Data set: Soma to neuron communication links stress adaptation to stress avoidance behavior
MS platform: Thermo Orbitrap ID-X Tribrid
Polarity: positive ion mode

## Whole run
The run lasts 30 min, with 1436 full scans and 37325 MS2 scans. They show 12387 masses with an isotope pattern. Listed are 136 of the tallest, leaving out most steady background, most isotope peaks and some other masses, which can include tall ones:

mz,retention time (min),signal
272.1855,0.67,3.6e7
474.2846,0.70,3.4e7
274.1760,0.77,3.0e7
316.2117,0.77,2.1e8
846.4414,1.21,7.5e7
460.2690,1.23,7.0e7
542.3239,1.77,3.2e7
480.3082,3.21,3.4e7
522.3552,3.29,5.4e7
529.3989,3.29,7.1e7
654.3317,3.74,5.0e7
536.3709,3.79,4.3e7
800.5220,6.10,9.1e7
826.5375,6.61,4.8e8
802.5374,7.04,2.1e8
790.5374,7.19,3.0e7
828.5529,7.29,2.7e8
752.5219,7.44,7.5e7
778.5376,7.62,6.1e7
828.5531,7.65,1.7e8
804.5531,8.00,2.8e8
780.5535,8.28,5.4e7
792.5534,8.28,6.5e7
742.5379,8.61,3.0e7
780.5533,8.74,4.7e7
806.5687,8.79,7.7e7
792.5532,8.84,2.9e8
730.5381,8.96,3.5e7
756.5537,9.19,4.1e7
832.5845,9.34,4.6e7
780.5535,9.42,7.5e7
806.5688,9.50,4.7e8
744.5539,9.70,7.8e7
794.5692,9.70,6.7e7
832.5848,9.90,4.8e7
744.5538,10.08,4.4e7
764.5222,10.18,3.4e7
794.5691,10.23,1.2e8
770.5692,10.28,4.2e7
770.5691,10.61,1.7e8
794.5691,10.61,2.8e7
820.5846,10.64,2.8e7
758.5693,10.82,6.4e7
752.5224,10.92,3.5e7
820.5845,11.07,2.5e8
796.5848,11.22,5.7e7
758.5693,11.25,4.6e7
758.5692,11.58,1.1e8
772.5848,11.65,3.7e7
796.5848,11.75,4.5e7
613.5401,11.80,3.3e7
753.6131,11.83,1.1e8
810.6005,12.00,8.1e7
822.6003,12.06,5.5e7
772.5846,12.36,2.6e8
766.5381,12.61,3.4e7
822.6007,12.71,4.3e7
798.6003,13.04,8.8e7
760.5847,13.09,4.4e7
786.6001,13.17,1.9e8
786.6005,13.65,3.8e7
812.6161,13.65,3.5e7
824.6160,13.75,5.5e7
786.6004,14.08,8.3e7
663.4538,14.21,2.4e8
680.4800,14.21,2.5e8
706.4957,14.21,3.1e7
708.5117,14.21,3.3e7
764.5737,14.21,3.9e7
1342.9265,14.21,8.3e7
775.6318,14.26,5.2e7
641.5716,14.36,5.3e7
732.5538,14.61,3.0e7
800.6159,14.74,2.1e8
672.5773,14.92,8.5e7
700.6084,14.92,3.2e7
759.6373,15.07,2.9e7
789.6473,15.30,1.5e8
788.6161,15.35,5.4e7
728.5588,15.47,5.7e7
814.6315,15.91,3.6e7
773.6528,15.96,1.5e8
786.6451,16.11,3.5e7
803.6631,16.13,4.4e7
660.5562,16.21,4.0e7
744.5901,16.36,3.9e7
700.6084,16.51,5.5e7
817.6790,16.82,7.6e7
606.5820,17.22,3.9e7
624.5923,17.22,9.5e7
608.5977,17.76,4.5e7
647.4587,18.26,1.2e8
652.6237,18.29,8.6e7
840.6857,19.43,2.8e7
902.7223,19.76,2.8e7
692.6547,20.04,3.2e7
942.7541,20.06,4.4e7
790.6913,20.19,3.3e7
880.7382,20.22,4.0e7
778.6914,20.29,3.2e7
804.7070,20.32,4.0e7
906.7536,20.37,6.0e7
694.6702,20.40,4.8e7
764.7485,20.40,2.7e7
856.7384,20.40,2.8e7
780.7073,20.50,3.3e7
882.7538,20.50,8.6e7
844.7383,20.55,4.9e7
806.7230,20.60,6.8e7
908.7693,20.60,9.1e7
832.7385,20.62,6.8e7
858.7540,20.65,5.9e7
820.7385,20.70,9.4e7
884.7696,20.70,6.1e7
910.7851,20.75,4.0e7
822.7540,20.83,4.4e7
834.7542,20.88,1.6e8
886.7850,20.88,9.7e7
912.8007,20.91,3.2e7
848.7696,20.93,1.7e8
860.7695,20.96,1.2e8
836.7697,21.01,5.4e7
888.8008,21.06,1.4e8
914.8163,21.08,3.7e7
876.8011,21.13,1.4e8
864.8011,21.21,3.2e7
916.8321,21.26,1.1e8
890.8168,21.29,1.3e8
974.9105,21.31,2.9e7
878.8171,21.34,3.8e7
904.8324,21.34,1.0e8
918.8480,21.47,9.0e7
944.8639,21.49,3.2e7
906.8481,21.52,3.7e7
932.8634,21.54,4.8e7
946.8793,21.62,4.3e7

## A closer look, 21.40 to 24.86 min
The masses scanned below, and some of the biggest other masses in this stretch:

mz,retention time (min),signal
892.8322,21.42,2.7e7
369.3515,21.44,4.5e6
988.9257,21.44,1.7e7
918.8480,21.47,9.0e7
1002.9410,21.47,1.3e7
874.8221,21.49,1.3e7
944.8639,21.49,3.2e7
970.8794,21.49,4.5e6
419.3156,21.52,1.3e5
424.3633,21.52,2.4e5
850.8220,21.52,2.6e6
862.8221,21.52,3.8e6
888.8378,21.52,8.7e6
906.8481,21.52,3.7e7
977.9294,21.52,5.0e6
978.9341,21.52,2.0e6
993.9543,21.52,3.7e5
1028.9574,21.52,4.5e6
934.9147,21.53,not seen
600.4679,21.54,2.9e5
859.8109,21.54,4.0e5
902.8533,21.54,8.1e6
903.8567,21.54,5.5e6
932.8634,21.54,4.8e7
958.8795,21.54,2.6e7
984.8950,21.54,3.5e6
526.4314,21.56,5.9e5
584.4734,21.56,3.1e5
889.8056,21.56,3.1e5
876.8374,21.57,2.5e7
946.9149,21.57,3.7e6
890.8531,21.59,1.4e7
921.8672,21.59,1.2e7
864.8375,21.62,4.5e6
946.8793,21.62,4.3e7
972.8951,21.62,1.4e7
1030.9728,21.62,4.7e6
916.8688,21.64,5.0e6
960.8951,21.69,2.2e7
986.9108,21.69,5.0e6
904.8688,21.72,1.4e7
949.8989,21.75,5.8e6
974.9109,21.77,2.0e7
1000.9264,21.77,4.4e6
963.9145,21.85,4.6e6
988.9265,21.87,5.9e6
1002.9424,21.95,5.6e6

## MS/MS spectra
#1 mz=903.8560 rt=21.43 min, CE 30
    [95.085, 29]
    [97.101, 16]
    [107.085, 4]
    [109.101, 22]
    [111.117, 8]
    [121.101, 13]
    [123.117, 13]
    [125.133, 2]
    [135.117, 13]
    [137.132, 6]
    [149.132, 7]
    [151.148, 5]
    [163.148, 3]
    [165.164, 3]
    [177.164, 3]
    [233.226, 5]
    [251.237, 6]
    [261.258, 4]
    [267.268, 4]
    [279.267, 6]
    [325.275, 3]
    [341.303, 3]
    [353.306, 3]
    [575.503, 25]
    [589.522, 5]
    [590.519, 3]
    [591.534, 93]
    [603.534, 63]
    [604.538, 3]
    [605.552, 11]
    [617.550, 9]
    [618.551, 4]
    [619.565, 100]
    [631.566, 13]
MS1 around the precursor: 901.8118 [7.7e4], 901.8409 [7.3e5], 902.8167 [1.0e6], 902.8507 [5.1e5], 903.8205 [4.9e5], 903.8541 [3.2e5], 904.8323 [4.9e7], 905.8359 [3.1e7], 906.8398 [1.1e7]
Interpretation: Tentative composition C58H112NO5+. The spectrum may be mixed.

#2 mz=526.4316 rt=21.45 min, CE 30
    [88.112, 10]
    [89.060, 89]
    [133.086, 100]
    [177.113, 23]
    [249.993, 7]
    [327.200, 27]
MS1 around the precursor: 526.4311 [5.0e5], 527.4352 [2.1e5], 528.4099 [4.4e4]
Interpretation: Likely formula C27H56O8 ([M+NH4]+, ion C27H60NO8+). Confidence 0.98. Likely class: Organooxygen compounds.
Possible structures for C27H56O8 [M+NH4]+ (probability): CCCCCCCCCCCCCOCCOCCOCCOCCOCCOCCOCCO: 0.19; CCCCCCCCCCCC(C)OCCOCCOCCOCCOCCOCCOCCO (in silico): 0.10; not listed: 0.71
Annotated peaks: 327.200 C14H31O8+

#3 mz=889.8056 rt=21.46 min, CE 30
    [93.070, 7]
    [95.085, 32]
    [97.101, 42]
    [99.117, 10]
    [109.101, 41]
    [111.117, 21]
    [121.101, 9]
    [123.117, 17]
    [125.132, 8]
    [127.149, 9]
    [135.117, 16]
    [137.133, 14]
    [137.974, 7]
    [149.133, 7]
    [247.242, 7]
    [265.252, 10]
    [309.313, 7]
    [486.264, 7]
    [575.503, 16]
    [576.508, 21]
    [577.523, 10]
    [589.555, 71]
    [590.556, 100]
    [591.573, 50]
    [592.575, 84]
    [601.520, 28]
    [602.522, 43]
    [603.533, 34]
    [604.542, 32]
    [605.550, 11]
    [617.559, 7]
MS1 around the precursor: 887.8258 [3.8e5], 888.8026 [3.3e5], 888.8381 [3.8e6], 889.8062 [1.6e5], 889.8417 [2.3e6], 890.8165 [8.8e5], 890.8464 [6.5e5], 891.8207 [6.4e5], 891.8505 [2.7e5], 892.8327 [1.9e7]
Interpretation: Ion formula C56H106NO6+; adduct and structure open. Confidence 0.92. Likely class: Glycerolipids. The selected precursor is its M+1 isotope peak. The spectrum may be mixed.

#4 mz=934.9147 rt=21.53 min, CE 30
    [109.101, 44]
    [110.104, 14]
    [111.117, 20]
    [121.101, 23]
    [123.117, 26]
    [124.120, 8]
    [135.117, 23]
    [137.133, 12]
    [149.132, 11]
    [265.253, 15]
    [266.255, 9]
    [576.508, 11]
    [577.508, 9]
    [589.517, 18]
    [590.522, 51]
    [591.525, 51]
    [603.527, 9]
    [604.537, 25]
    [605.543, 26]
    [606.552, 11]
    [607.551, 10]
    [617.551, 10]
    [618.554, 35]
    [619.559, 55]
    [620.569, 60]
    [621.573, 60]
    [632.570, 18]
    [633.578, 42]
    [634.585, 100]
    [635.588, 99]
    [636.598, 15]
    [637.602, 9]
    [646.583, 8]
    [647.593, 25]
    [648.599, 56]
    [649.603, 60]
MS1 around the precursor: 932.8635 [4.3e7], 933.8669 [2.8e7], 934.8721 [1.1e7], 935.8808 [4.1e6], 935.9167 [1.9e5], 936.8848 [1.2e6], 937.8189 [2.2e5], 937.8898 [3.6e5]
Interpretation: By mass alone: 149.132 C11H17+, 137.133 C10H17+, 135.117 C10H15+, 123.117 C9H15+, 121.101 C9H13+, 111.117 C8H15+, 109.101 C8H13+.

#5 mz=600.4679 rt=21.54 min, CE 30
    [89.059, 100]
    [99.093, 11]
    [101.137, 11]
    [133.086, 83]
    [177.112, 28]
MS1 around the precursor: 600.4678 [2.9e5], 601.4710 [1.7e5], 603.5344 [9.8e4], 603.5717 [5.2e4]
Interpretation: Likely Polidocanol, CCCCCCCCCCCCOCCOCCOCCOCCOCCOCCOCCOCCOCCO or a close isomer (C30H62O10, [M+NH4]+). Confidence 0.82. Likely class: Organooxygen compounds.
Annotated peaks: 89.059 C4H9O2+; 133.086 C6H13O3+; 177.112 C8H17O4+

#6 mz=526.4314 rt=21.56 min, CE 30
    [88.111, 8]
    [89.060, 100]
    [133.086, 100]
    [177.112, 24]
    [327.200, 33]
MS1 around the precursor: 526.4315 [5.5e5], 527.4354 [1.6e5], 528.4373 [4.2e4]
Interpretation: Likely formula C27H56O8 ([M+NH4]+, ion C27H60NO8+). Confidence 0.98. Likely class: Organooxygen compounds.
Possible structures for C27H56O8 [M+NH4]+ (probability): CCCCCCCCCCCCCOCCOCCOCCOCCOCCOCCOCCO: 0.19; CCCCCCCCCCCC(C)OCCOCCOCCOCCOCCOCCOCCO (in silico): 0.10; not listed: 0.71
Annotated peaks: 327.200 C14H31O8+

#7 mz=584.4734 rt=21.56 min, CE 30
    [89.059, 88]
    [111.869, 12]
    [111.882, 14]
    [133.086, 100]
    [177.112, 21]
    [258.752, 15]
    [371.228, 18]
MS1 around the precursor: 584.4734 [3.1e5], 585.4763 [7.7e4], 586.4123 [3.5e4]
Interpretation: Tentatively CCCCCCCCCCCCCCOCCOCCOCCOCCOCCOCCOCCOCCO or a related isomer (C30H62O9, [M+NH4]+). Confidence 0.60. Likely class: Organooxygen compounds.
Annotated peaks: 89.059 C4H9O2+; 133.086 C6H13O3+; 177.112 C8H17O4+

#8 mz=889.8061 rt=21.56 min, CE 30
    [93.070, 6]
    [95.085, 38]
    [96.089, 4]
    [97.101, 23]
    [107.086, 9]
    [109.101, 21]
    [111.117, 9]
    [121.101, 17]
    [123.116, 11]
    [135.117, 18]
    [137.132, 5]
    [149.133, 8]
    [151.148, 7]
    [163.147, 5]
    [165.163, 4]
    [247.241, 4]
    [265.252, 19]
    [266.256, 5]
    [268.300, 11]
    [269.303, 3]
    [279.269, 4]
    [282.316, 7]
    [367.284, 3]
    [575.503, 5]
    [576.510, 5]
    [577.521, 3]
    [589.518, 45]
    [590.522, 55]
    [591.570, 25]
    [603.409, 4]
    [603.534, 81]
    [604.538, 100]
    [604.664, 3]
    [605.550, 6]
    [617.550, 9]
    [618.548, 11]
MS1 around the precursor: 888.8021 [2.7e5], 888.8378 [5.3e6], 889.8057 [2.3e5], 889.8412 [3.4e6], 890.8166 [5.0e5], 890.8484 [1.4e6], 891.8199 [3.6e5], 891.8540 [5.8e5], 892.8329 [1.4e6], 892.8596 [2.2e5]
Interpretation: Ion formula C56H106NO6+; adduct and structure open. The selected precursor is its M+1 isotope peak. Confidence 0.91. The spectrum may be mixed.

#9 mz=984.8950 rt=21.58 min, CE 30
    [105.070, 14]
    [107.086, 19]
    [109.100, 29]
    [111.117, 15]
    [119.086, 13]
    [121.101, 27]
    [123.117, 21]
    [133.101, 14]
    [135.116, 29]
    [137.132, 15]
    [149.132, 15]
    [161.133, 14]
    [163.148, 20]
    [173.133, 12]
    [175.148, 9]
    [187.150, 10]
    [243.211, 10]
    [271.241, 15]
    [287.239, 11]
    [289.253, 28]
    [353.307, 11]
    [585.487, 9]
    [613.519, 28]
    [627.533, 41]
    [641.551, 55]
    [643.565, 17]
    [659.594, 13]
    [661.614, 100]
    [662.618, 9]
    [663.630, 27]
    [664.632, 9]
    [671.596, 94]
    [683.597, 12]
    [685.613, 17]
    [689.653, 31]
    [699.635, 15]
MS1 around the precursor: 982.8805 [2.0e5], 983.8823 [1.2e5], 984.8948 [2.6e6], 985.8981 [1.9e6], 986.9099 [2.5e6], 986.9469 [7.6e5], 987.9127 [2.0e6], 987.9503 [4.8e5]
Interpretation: Ion formula C63H118NO6+; adduct and structure open. Confidence 0.99. Likely class: Glycerolipids.
Annotated peaks: 105.070 C8H9+; 107.086 C8H11+; 109.100 C8H13+; 111.117 C8H15+; 119.086 C9H11+; 121.101 C9H13+; 123.117 C9H15+; 133.101 C10H13+; 135.116 C10H15+; 137.132 C10H17+; 149.132 C11H17+; 161.133 C12H17+; 163.148 C12H19+; 173.133 C13H17+; 175.148 C13H19+; 243.211 C18H27+; 271.241 C20H31+; 353.307 C25H39N+•; 585.487 C38H65O4+; 613.519 C40H69O4+; 627.533 C41H71O4+; 643.565 C42H75O4+; 663.630 C46H81NO+•; 671.596 C44H79O4+; 683.597 C45H79O4+; 685.613 C45H81O4+

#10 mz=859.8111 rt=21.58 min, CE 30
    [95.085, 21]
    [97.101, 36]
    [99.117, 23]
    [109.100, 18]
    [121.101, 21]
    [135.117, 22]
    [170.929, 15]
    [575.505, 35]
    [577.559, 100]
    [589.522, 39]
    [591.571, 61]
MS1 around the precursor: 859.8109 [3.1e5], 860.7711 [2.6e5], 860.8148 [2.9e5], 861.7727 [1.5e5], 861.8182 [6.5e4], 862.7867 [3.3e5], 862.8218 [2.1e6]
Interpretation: Tentative composition C56H107O5+. Confidence 0.86. Likely class: Glycerolipids. A better scan would help confirm this.
Annotated peaks: 95.085 C7H11+; 97.101 C7H13+; 99.117 C7H15+; 109.100 C8H13+; 121.101 C9H13+; 135.117 C10H15+; 591.571 C39H75O3+

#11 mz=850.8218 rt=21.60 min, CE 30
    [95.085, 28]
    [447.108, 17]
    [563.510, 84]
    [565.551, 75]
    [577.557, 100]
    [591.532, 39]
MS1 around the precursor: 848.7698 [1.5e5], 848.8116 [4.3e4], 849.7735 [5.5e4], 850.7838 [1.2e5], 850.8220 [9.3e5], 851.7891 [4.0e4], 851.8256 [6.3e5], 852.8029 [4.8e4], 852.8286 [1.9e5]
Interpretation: Tentative composition C54H108NO5+.

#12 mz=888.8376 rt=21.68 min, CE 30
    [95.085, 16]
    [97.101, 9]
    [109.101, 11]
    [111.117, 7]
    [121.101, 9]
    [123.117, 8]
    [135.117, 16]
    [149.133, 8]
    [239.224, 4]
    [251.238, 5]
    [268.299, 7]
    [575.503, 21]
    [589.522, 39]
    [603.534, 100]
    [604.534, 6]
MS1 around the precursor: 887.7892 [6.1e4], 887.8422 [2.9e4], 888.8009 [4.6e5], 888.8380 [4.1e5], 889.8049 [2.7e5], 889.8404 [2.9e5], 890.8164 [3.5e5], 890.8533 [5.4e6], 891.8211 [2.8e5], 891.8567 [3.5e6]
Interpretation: Tentative composition C57H110NO5+. The spectrum may be mixed.
Annotated peaks: 95.085 C7H11+; 97.101 C7H13+; 109.101 C8H13+; 111.117 C8H15+; 121.101 C9H13+; 123.117 C9H15+; 135.117 C10H15+; 149.133 C11H17+; 268.299 C18H38N+; 575.503 C37H67O4+; 603.534 C39H71O4+

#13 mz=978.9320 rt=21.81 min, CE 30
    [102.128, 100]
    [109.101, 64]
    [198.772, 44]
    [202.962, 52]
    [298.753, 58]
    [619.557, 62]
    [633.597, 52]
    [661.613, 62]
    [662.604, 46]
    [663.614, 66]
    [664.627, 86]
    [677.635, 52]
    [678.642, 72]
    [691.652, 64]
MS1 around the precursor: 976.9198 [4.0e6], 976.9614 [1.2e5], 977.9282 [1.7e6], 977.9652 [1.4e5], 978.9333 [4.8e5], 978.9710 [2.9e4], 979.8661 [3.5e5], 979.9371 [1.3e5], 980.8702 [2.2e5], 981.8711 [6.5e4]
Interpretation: Tentative composition C62H122NO6+. The selected precursor is its M+2 isotope peak.

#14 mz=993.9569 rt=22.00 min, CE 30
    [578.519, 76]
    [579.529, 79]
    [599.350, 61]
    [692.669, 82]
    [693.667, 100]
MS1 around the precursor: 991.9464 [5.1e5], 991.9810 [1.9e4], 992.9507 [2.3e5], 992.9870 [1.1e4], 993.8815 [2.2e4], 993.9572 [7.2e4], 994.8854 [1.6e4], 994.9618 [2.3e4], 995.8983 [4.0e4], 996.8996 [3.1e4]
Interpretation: Tentative composition C62H125N2O6+. Another ion of the same compound would help confirm this.

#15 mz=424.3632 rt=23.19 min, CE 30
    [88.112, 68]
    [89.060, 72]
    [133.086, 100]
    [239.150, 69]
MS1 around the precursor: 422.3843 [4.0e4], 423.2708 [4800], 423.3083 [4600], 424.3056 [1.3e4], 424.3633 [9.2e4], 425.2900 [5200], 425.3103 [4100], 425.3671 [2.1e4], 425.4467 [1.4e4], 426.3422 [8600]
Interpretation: Ion formula C22H50NO6+; adduct and structure open. Confidence 0.98. Likely class: Organooxygen compounds.

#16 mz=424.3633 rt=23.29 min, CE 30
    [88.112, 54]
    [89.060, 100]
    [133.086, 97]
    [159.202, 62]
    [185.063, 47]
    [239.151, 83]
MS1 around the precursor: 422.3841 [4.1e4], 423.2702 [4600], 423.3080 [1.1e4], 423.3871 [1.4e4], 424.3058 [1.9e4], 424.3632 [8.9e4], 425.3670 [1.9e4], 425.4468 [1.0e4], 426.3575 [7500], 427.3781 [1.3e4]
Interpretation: Ion formula C22H50NO6+; adduct and structure open. Confidence 0.98.

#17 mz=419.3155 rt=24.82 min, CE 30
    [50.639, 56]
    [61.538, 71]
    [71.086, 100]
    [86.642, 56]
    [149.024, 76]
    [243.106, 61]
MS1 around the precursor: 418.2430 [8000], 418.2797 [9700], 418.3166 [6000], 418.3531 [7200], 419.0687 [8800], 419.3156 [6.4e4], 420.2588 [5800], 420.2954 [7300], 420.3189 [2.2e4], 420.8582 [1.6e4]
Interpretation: Ion formula C26H43O4+; adduct and structure open. Some main peaks are unassigned, so the spectrum may be mixed.

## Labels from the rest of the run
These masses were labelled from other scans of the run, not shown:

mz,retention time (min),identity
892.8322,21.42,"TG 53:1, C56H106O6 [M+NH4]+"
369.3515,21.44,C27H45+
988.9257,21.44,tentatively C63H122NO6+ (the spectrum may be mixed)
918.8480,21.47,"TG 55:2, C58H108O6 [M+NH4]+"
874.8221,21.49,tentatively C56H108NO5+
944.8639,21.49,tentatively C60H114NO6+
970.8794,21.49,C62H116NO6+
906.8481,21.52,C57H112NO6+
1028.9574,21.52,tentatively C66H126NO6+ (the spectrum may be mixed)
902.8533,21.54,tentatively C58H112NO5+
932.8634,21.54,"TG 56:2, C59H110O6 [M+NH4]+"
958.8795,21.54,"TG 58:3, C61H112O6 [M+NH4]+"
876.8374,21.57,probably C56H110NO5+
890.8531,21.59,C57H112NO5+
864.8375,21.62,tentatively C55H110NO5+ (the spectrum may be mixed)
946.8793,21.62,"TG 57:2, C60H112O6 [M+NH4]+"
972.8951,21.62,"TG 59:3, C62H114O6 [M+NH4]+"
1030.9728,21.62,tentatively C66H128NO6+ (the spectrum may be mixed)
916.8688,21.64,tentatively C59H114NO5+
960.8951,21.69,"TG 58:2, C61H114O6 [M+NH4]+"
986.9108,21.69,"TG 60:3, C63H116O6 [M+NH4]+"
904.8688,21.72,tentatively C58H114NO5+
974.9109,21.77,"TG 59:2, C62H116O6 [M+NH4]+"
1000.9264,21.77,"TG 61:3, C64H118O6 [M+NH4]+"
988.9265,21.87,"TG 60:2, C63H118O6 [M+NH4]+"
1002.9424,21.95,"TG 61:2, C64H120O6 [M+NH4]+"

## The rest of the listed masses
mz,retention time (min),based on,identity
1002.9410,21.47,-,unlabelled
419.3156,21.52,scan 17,probably C26H43O4+ (the spectrum may be mixed)
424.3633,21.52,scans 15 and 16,C22H50NO6+
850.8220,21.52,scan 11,tentatively C54H108NO5+
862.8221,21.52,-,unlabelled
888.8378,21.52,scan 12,tentatively C57H110NO5+ (the spectrum may be mixed)
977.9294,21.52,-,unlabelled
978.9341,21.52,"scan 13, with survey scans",probably an isotope peak of 977.9294
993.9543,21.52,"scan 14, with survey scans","probably an isotope peak of 991.9451, and not the ion that its scan alone suggests"
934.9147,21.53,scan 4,unlabelled
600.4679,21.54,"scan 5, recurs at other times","likely Polidocanol or an isomer, C30H62O10 [M+NH4]+, usually a lab contaminant (perhaps background, or a peak's tail)"
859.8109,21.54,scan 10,tentatively C56H107O5+
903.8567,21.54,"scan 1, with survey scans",probably an isotope peak of 902.8533
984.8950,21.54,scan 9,C63H118NO6+
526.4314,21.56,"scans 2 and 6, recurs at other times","probably C27H56O8 [M+NH4]+ (perhaps background, or a peak's tail)"
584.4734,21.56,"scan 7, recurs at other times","tentatively CCCCCCCCCCCCCCOCCOCCOCCOCCOCCOCCOCCOCCO or an isomer, C30H62O9 [M+NH4]+, usually a lab contaminant (perhaps background, or a peak's tail)"
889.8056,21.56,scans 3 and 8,perhaps an isotope peak of C56H106NO6+
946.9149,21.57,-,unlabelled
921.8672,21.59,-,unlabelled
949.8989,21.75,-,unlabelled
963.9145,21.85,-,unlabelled